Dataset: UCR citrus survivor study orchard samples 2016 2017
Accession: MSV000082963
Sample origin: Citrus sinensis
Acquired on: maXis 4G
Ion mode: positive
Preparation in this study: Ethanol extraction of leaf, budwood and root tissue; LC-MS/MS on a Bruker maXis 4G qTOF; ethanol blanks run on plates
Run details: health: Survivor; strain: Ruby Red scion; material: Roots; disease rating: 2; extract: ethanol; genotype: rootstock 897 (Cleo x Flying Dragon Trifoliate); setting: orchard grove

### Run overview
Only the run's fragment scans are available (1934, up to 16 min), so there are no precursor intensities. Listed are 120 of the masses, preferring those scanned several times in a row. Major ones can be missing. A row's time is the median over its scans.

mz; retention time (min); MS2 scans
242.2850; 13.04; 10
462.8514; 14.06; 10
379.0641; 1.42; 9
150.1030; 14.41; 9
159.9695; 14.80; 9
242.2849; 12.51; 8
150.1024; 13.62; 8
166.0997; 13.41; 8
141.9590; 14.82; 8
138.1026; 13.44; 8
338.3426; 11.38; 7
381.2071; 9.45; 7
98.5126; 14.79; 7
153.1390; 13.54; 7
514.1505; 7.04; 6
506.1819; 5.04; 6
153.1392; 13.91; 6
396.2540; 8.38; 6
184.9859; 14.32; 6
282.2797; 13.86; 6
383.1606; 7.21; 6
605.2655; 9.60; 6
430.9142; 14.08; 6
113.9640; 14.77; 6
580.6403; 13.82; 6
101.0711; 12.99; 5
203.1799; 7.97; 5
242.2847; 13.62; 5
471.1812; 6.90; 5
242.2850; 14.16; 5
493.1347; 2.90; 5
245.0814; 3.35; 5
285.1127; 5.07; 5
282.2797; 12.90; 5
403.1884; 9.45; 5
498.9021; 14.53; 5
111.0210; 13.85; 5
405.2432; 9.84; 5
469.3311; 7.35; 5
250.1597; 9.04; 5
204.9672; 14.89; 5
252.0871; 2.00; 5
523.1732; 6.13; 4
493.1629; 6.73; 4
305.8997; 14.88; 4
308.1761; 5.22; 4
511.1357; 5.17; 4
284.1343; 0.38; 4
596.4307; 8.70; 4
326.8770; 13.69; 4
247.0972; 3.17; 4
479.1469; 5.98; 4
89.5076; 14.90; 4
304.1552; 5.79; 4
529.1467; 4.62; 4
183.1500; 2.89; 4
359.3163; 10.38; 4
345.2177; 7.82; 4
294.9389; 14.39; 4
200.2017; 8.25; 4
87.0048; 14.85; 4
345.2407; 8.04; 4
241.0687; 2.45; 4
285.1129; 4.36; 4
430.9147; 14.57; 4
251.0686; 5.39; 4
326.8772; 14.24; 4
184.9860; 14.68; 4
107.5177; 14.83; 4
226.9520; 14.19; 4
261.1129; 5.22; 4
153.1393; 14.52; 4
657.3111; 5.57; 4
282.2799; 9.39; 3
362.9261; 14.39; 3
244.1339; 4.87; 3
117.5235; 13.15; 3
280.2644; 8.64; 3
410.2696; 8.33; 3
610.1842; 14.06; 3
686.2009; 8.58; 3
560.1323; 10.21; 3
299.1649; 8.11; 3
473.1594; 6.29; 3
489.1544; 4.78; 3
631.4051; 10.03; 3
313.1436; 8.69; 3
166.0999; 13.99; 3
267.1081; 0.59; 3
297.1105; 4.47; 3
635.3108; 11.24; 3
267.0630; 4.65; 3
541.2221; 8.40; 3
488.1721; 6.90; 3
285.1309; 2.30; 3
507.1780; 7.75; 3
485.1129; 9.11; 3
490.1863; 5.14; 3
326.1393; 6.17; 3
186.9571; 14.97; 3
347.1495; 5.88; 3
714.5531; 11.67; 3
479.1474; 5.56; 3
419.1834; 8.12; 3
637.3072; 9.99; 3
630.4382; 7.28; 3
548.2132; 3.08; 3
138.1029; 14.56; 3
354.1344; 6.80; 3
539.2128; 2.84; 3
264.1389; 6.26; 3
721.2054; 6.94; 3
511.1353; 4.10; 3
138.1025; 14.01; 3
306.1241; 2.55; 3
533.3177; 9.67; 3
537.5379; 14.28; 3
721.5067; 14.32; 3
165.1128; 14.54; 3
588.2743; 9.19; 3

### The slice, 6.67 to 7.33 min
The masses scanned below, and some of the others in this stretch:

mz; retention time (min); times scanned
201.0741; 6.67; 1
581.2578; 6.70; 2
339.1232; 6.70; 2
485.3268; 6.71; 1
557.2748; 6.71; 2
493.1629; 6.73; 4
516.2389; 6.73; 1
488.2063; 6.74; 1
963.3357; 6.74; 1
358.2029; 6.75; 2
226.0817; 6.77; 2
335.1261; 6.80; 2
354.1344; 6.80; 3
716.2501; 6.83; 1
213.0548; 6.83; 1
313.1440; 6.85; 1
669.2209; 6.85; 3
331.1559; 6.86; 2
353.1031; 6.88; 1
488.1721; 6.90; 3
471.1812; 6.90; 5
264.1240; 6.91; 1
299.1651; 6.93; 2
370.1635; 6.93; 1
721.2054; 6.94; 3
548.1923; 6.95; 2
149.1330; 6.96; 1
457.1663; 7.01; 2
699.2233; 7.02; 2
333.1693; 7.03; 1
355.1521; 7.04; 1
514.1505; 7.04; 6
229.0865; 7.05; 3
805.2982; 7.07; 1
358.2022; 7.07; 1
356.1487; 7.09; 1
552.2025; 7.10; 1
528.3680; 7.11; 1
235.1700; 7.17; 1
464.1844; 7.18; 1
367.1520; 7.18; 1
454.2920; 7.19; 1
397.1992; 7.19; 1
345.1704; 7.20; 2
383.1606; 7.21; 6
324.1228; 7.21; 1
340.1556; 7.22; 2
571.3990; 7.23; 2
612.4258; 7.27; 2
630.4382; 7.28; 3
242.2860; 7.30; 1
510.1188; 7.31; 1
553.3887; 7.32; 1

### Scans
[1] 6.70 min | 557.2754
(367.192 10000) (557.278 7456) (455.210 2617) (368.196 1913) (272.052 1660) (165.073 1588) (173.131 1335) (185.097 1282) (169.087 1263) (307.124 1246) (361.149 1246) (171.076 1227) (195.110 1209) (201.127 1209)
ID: The ion is C31H41O9+. This scan alone may not settle the call. Confidence 0.95.
Peaks:
169.087 = C9H13O3+
185.097 = C13H13O+
201.127 = C14H17O+
361.149 = C16H25O9+
367.192 = C23H27O4+
455.210 = C26H31O7+
557.278 = C31H41O9+ (precursor)

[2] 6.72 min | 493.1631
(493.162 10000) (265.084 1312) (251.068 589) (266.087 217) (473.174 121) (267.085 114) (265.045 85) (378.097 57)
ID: Likely formula C29H26O6 ([M+Na]+, ion C29H26NaO6+). Confidence 0.81. Likely class: Coumarins and derivatives.
Peaks:
251.068 = C14H12NaO3+
265.084 = C15H14NaO3+
493.162 = C29H26NaO6+ (precursor)

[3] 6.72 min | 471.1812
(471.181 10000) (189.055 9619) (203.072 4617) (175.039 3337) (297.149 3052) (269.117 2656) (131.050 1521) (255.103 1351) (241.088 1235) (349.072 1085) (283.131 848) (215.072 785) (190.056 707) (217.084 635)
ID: Likely formula C29H26O6 ([M+H]+, ion C29H27O6+). Confidence 0.91. Likely class: Coumarins and derivatives.
Peaks:
131.050 = C9H7O+
175.039 = C10H7O3+
189.055 = C11H9O3+
203.072 = C12H11O3+
215.072 = C13H11O3+
241.088 = C15H13O3+
255.103 = C16H15O3+
269.117 = C17H17O3+
283.131 = C18H19O3+
297.149 = C19H21O3+
349.072 = C20H13O6+
471.181 = C29H27O6+ (precursor)

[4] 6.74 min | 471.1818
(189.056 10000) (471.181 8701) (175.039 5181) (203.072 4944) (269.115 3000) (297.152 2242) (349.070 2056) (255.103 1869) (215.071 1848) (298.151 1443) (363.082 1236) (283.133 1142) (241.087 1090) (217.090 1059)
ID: Likely formula C29H26O6 ([M+H]+, ion C29H27O6+). Confidence 0.91. Likely class: Coumarins and derivatives.
Peaks:
175.039 = C10H7O3+
189.056 = C11H9O3+
203.072 = C12H11O3+
215.071 = C13H11O3+
241.087 = C15H13O3+
255.103 = C16H15O3+
283.133 = C18H19O3+
297.152 = C19H21O3+
349.070 = C20H13O6+
471.181 = C29H27O6+ (precursor)

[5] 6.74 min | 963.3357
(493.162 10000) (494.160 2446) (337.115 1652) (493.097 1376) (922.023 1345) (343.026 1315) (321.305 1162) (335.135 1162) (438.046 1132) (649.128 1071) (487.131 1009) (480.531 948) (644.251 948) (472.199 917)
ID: Appears at about the same time as scan 2, and together they fit one molecule, C29H26O6, as [M+Na]+ there and [2M+Na]+ here. That would make the ion C58H52NaO12+.
Peaks:
337.115 = C13H21O10+

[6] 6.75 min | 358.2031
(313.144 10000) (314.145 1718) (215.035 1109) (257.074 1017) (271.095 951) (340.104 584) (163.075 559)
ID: Best ion formula, uncertain: C21H28NO4+. This scan alone may not settle the call. Confidence 0.76.
Peaks:
163.075 = C10H11O2+
215.035 = C12H7O4+
313.144 = C19H21O4+

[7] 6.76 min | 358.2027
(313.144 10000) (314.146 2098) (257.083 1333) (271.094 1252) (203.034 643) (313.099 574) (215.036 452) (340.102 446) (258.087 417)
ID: Best ion formula, uncertain: C21H28NO4+. This scan alone may not settle the call. Confidence 0.79.
Peaks:
203.034 = C11H7O4+
215.036 = C12H7O4+
257.083 = C15H13O4+
313.144 = C19H21O4+

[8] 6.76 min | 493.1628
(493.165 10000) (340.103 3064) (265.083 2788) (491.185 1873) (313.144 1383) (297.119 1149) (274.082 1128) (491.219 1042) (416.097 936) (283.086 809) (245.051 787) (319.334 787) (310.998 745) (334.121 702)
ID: Best ion formula, uncertain: C29H26NaO6+. This scan alone may not settle the call.

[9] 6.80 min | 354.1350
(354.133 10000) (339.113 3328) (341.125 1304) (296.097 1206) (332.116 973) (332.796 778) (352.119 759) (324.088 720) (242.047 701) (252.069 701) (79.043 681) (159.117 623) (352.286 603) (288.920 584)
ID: Best ion formula, uncertain: C20H20NO5+.

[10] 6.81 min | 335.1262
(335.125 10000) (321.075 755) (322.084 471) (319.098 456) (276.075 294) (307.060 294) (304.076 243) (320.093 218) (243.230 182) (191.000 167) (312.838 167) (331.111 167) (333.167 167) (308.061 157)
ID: Best ion formula, uncertain: C19H20NaO4+. This ion alone may not settle the call.

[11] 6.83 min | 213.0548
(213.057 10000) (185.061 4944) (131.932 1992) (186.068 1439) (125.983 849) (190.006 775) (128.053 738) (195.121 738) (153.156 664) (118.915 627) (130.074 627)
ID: Best ion formula, uncertain: C13H9O3+.

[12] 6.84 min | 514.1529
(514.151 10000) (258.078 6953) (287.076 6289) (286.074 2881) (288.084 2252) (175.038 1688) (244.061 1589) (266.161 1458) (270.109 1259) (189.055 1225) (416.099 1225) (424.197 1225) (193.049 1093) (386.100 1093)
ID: Likely formula C29H23NO8 ([M+H]+, ion C29H24NO8+). This scan alone may not settle the call. Confidence 0.70.
Peaks:
175.038 = C10H7O3+
189.055 = C11H9O3+
193.049 = C10H9O4+
244.061 = C13H10NO4+
258.078 = C14H12NO4+
286.074 = C15H12NO5+
287.076 = C12H15O8+
514.151 = C29H24NO8+ (precursor)
Candidates for C29H23NO8 [M+H]+, with the chance of each:
Dioxinoacrimarine A, COc1cc(O)c2c(=O)c3ccc4c(c3n(C)c2c1)OCC(C)(C=Cc1c(O)ccc2ccc(=O)oc12)O4 0.24
not listed 0.76

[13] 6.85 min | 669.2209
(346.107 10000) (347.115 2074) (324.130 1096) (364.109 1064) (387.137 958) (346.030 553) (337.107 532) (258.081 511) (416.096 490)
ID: The ion is C38H34N2NaO8+. This scan alone may not settle the call. Confidence 0.91.
Peaks:
364.109 = C26H15NNa+
416.096 = C27H14NO4+

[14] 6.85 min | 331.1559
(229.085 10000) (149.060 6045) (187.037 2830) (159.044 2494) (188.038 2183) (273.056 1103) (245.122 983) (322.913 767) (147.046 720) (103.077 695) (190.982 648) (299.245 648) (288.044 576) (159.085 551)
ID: Likely formula C19H22O5 ([M+H]+, ion C19H23O5+). This scan alone may not settle the call. Confidence 0.83.
Peaks:
149.060 = C9H9O2+
159.044 = C10H7O2+
229.085 = C14H13O3+
Candidates for C19H22O5 [M+H]+, with the chance of each:
columbianetin isovalerate, CC(C)CC(=O)OC(C)(C)C1Cc2c(ccc3ccc(=O)oc23)O1 0.18
not listed 0.82

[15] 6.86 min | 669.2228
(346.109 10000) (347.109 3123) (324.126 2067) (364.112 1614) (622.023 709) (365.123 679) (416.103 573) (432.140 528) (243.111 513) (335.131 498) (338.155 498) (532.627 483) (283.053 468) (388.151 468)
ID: Best ion formula, uncertain: C38H34N2NaO8+. This scan alone may not settle the call. Confidence 0.89.
Peaks:
243.111 = C12H16N2NaO2+
324.126 = C19H18NO4+

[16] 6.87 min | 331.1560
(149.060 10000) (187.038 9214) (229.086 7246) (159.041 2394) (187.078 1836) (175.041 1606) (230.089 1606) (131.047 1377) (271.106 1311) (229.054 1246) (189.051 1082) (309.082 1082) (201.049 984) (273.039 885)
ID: Best ion formula, uncertain: C19H23O5+. Confidence 0.63.
Peaks:
149.060 = C9H9O2+
187.038 = C11H7O3+
229.086 = C14H13O3+
Candidates for C19H22O5 [M+H]+, with the chance of each:
columbianetin isovalerate, CC(C)CC(=O)OC(C)(C)C1Cc2c(ccc3ccc(=O)oc23)O1 0.20
CCC(C)C(=O)OC(C)(C)C1Cc2c(ccc3ccc(=O)oc23)O1 0.04
not listed 0.76

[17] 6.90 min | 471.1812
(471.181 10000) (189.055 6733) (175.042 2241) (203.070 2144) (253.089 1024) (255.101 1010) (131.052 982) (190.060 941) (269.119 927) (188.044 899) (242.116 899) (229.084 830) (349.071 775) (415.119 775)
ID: Best ion formula, uncertain: C29H27O6+. This scan alone may not settle the call. Confidence 0.79.
Peaks:
189.055 = C11H9O3+
203.070 = C12H11O3+
253.089 = C16H13O3+
255.101 = C16H15O3+
269.119 = C17H17O3+
349.071 = C20H13O6+
415.119 = C25H19O6+
471.181 = C29H27O6+ (precursor)

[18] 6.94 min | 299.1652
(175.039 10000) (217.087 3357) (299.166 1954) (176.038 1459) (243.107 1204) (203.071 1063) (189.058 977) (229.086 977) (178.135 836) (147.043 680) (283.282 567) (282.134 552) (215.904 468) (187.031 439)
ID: Likely formula C19H22O3 ([M+H]+, ion C19H23O3+). This scan alone may not settle the call. Confidence 0.74.
Peaks:
175.039 = C10H7O3+
203.071 = C12H11O3+
217.087 = C13H13O3+
229.086 = C14H13O3+
299.166 = C19H23O3+ (precursor)

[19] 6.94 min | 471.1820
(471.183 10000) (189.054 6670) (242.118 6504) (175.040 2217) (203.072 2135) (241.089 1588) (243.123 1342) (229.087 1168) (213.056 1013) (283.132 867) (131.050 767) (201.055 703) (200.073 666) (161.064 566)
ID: Likely formula C29H26O6 ([M+H]+, ion C29H27O6+). Confidence 0.71.
Peaks:
131.050 = C9H7O+
175.040 = C10H7O3+
189.054 = C11H9O3+
201.055 = C12H9O3+
203.072 = C12H11O3+
213.056 = C13H9O3+
229.087 = C14H13O3+
283.132 = C18H19O3+
471.183 = C29H27O6+ (precursor)

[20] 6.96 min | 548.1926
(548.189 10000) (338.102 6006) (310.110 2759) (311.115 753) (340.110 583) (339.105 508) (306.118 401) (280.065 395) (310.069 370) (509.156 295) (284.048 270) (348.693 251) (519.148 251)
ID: Likely formula C30H29NO9 ([M+H]+, ion C30H30NO9+). Confidence 0.87.
Peaks:
280.065 = C9H14NO9+
306.118 = C12H20NO8+
310.110 = C18H16NO4+
338.102 = C19H16NO5+
548.189 = C30H30NO9+ (precursor)
Candidates for C30H29NO9 [M+H]+, with the chance of each:
COc1cc(C2Oc3ccc4c(=O)c5c(O)cc6c(c5n(C)c4c3OC2CO)C=CC(C)(C)O6)cc(OC)c1O 0.31
not listed 0.69

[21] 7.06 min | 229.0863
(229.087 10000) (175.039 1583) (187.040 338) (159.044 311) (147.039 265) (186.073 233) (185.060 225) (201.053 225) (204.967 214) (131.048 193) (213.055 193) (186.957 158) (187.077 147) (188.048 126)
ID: Likely formula C14H12O3 ([M+H]+, ion C14H13O3+). Confidence 0.91.
Peaks:
159.044 = C10H7O2+
175.039 = C10H7O3+
185.060 = C12H9O2+
187.040 = C11H7O3+
187.077 = C12H11O2+
213.055 = C13H9O3+
229.087 = C14H13O3+ (precursor)
Candidates for C14H12O3 [M+H]+, with the chance of each:
Seselin, CC1(C)C=Cc2c(ccc3ccc(=O)oc23)O1 0.18
Xanthyletin, CC1(C)C=Cc2cc3ccc(=O)oc3cc2O1 0.11
not listed 0.71

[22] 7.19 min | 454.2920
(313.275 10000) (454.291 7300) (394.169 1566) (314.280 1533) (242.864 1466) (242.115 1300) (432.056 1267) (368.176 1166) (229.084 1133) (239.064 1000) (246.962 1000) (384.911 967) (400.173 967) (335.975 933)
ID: [M+H]+ of LPE 16:0, C21H44NO7P (rule-based lipid annotation). The spectrum gives chain length, not branching or attachment site.
Peaks:
229.084 = C7H18O6P+
242.115 = C8H21NO5P+
313.275 = C19H37O3+
454.291 = C21H45NO7P+ (precursor)

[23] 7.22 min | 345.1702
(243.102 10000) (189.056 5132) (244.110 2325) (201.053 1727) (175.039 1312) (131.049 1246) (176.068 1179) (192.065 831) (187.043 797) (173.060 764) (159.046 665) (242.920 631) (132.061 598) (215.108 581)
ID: Likely formula C20H24O5 ([M+H]+, ion C20H25O5+). Confidence 0.92.
Peaks:
131.049 = C9H7O+
173.060 = C11H9O2+
175.039 = C10H7O3+
189.056 = C11H9O3+
215.108 = C14H15O2+
243.102 = C15H15O3+
Candidates for C20H24O5 [M+H]+, with the chance of each:
C=C(C)C(COC(=O)CC(C)C)c1c(OC)ccc2ccc(=O)oc12 0.07
COc1ccc2ccc(=O)oc2c1CC=C(C)COC(=O)CC(C)C 0.05
not listed 0.88

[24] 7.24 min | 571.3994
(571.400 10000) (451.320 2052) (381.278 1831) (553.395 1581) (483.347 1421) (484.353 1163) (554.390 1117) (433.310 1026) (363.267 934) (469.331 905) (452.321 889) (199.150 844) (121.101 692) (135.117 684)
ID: The ion is C35H55O6+. Confidence 0.99.
Peaks:
121.101 = C9H13+
135.117 = C10H15+
199.150 = C15H19+
363.267 = C26H35O+
381.278 = C26H37O2+
451.320 = C30H43O3+
469.331 = C30H45O4+
483.347 = C31H47O4+
553.395 = C35H53O5+
571.400 = C35H55O6+ (precursor)

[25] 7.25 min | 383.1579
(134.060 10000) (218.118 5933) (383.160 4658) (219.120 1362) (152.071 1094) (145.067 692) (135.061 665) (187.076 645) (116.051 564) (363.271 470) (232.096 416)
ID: Likely formula C21H22N2O5 ([M+H]+, ion C21H23N2O5+). Confidence 0.91.
Peaks:
116.051 = C8H6N+
134.060 = C8H8NO+
152.071 = C8H10NO2+
187.076 = C12H11O2+
218.118 = C13H16NO2+
232.096 = C13H14NO3+
383.160 = C21H23N2O5+ (precursor)

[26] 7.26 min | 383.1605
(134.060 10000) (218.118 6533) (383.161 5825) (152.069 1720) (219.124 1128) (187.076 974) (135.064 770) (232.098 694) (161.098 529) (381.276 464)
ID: Likely formula C21H22N2O5 ([M+H]+, ion C21H23N2O5+). Confidence 0.94.
Peaks:
134.060 = C8H8NO+
187.076 = C12H11O2+
218.118 = C13H16NO2+
232.098 = C13H14NO3+
383.161 = C21H23N2O5+ (precursor)

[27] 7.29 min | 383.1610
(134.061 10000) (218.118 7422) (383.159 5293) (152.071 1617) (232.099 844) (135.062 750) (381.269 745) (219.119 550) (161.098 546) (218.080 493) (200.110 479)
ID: Likely formula C21H22N2O5 ([M+H]+, ion C21H23N2O5+). Confidence 0.92.
Peaks:
134.061 = C8H8NO+
152.071 = C8H10NO2+
218.118 = C13H16NO2+
232.099 = C13H14NO3+
383.159 = C21H23N2O5+ (precursor)

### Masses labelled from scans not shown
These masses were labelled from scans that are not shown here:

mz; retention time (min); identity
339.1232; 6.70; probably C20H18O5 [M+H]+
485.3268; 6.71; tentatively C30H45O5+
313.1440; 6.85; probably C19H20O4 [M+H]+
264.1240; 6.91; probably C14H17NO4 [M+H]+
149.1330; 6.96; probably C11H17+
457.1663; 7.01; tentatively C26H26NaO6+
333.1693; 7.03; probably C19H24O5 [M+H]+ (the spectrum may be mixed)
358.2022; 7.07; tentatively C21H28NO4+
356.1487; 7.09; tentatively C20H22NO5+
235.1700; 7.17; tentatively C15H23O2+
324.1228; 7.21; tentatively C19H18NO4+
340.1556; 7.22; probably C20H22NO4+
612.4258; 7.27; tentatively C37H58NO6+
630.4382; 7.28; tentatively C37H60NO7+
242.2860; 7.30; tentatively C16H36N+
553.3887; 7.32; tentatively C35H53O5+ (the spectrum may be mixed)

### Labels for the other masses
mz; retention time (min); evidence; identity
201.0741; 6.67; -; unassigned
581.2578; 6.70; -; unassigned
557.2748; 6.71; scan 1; probably C31H41O9+
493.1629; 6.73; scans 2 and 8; probably C29H26O6 [M+Na]+
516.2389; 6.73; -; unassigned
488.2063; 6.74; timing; probably [M+NH4]+ of the molecule that gives 493.1629 (C29H26O6)
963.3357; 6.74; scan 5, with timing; probably [2M+Na]+ of the molecule that gives 493.1629 (C29H26O6)
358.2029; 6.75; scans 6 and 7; tentatively C21H28NO4+
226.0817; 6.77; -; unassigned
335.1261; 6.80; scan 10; tentatively C19H20NaO4+
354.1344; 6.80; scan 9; tentatively C20H20NO5+
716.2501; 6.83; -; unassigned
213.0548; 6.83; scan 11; tentatively C13H9O3+
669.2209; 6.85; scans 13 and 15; probably C38H34N2NaO8+
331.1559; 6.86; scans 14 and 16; probably C19H22O5 [M+H]+
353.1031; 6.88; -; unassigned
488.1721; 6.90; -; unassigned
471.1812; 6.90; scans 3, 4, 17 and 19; probably C29H26O6 [M+H]+
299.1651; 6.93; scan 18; probably C19H22O3 [M+H]+
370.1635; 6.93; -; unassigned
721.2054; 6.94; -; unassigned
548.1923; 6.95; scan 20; probably C30H29NO9 [M+H]+
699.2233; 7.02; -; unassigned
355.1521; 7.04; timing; probably [M+Na]+ of the molecule that gives 333.1693 (C19H24O5)
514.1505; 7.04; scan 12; probably C29H23NO8 [M+H]+
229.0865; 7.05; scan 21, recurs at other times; probably C14H12O3 [M+H]+ (perhaps background, or a peak's tail)
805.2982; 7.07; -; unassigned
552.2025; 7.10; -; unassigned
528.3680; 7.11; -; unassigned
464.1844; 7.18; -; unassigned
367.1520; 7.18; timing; probably [M+Na]+ of the molecule that gives 345.1704 (C20H24O5)
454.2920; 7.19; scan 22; LPE 16:0, C21H44NO7P [M+H]+
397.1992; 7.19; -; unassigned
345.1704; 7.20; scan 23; probably C20H24O5 [M+H]+
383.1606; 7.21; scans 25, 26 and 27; probably C21H22N2O5 [M+H]+
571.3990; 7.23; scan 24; C35H55O6+
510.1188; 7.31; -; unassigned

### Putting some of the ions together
- At 6.73 min, 3 masses probably come from one molecule, C29H26O6: 493.1629 [M+Na]+, 488.2063 [M+NH4]+ and 963.3357 [2M+Na]+.
- At 7.03 min, 2 masses probably come from one molecule, C19H24O5: 333.1693 [M+H]+ and 355.1521 [M+Na]+.
- At 7.20 min, 2 masses probably come from one molecule, C20H24O5: 345.1704 [M+H]+ and 367.1520 [M+Na]+.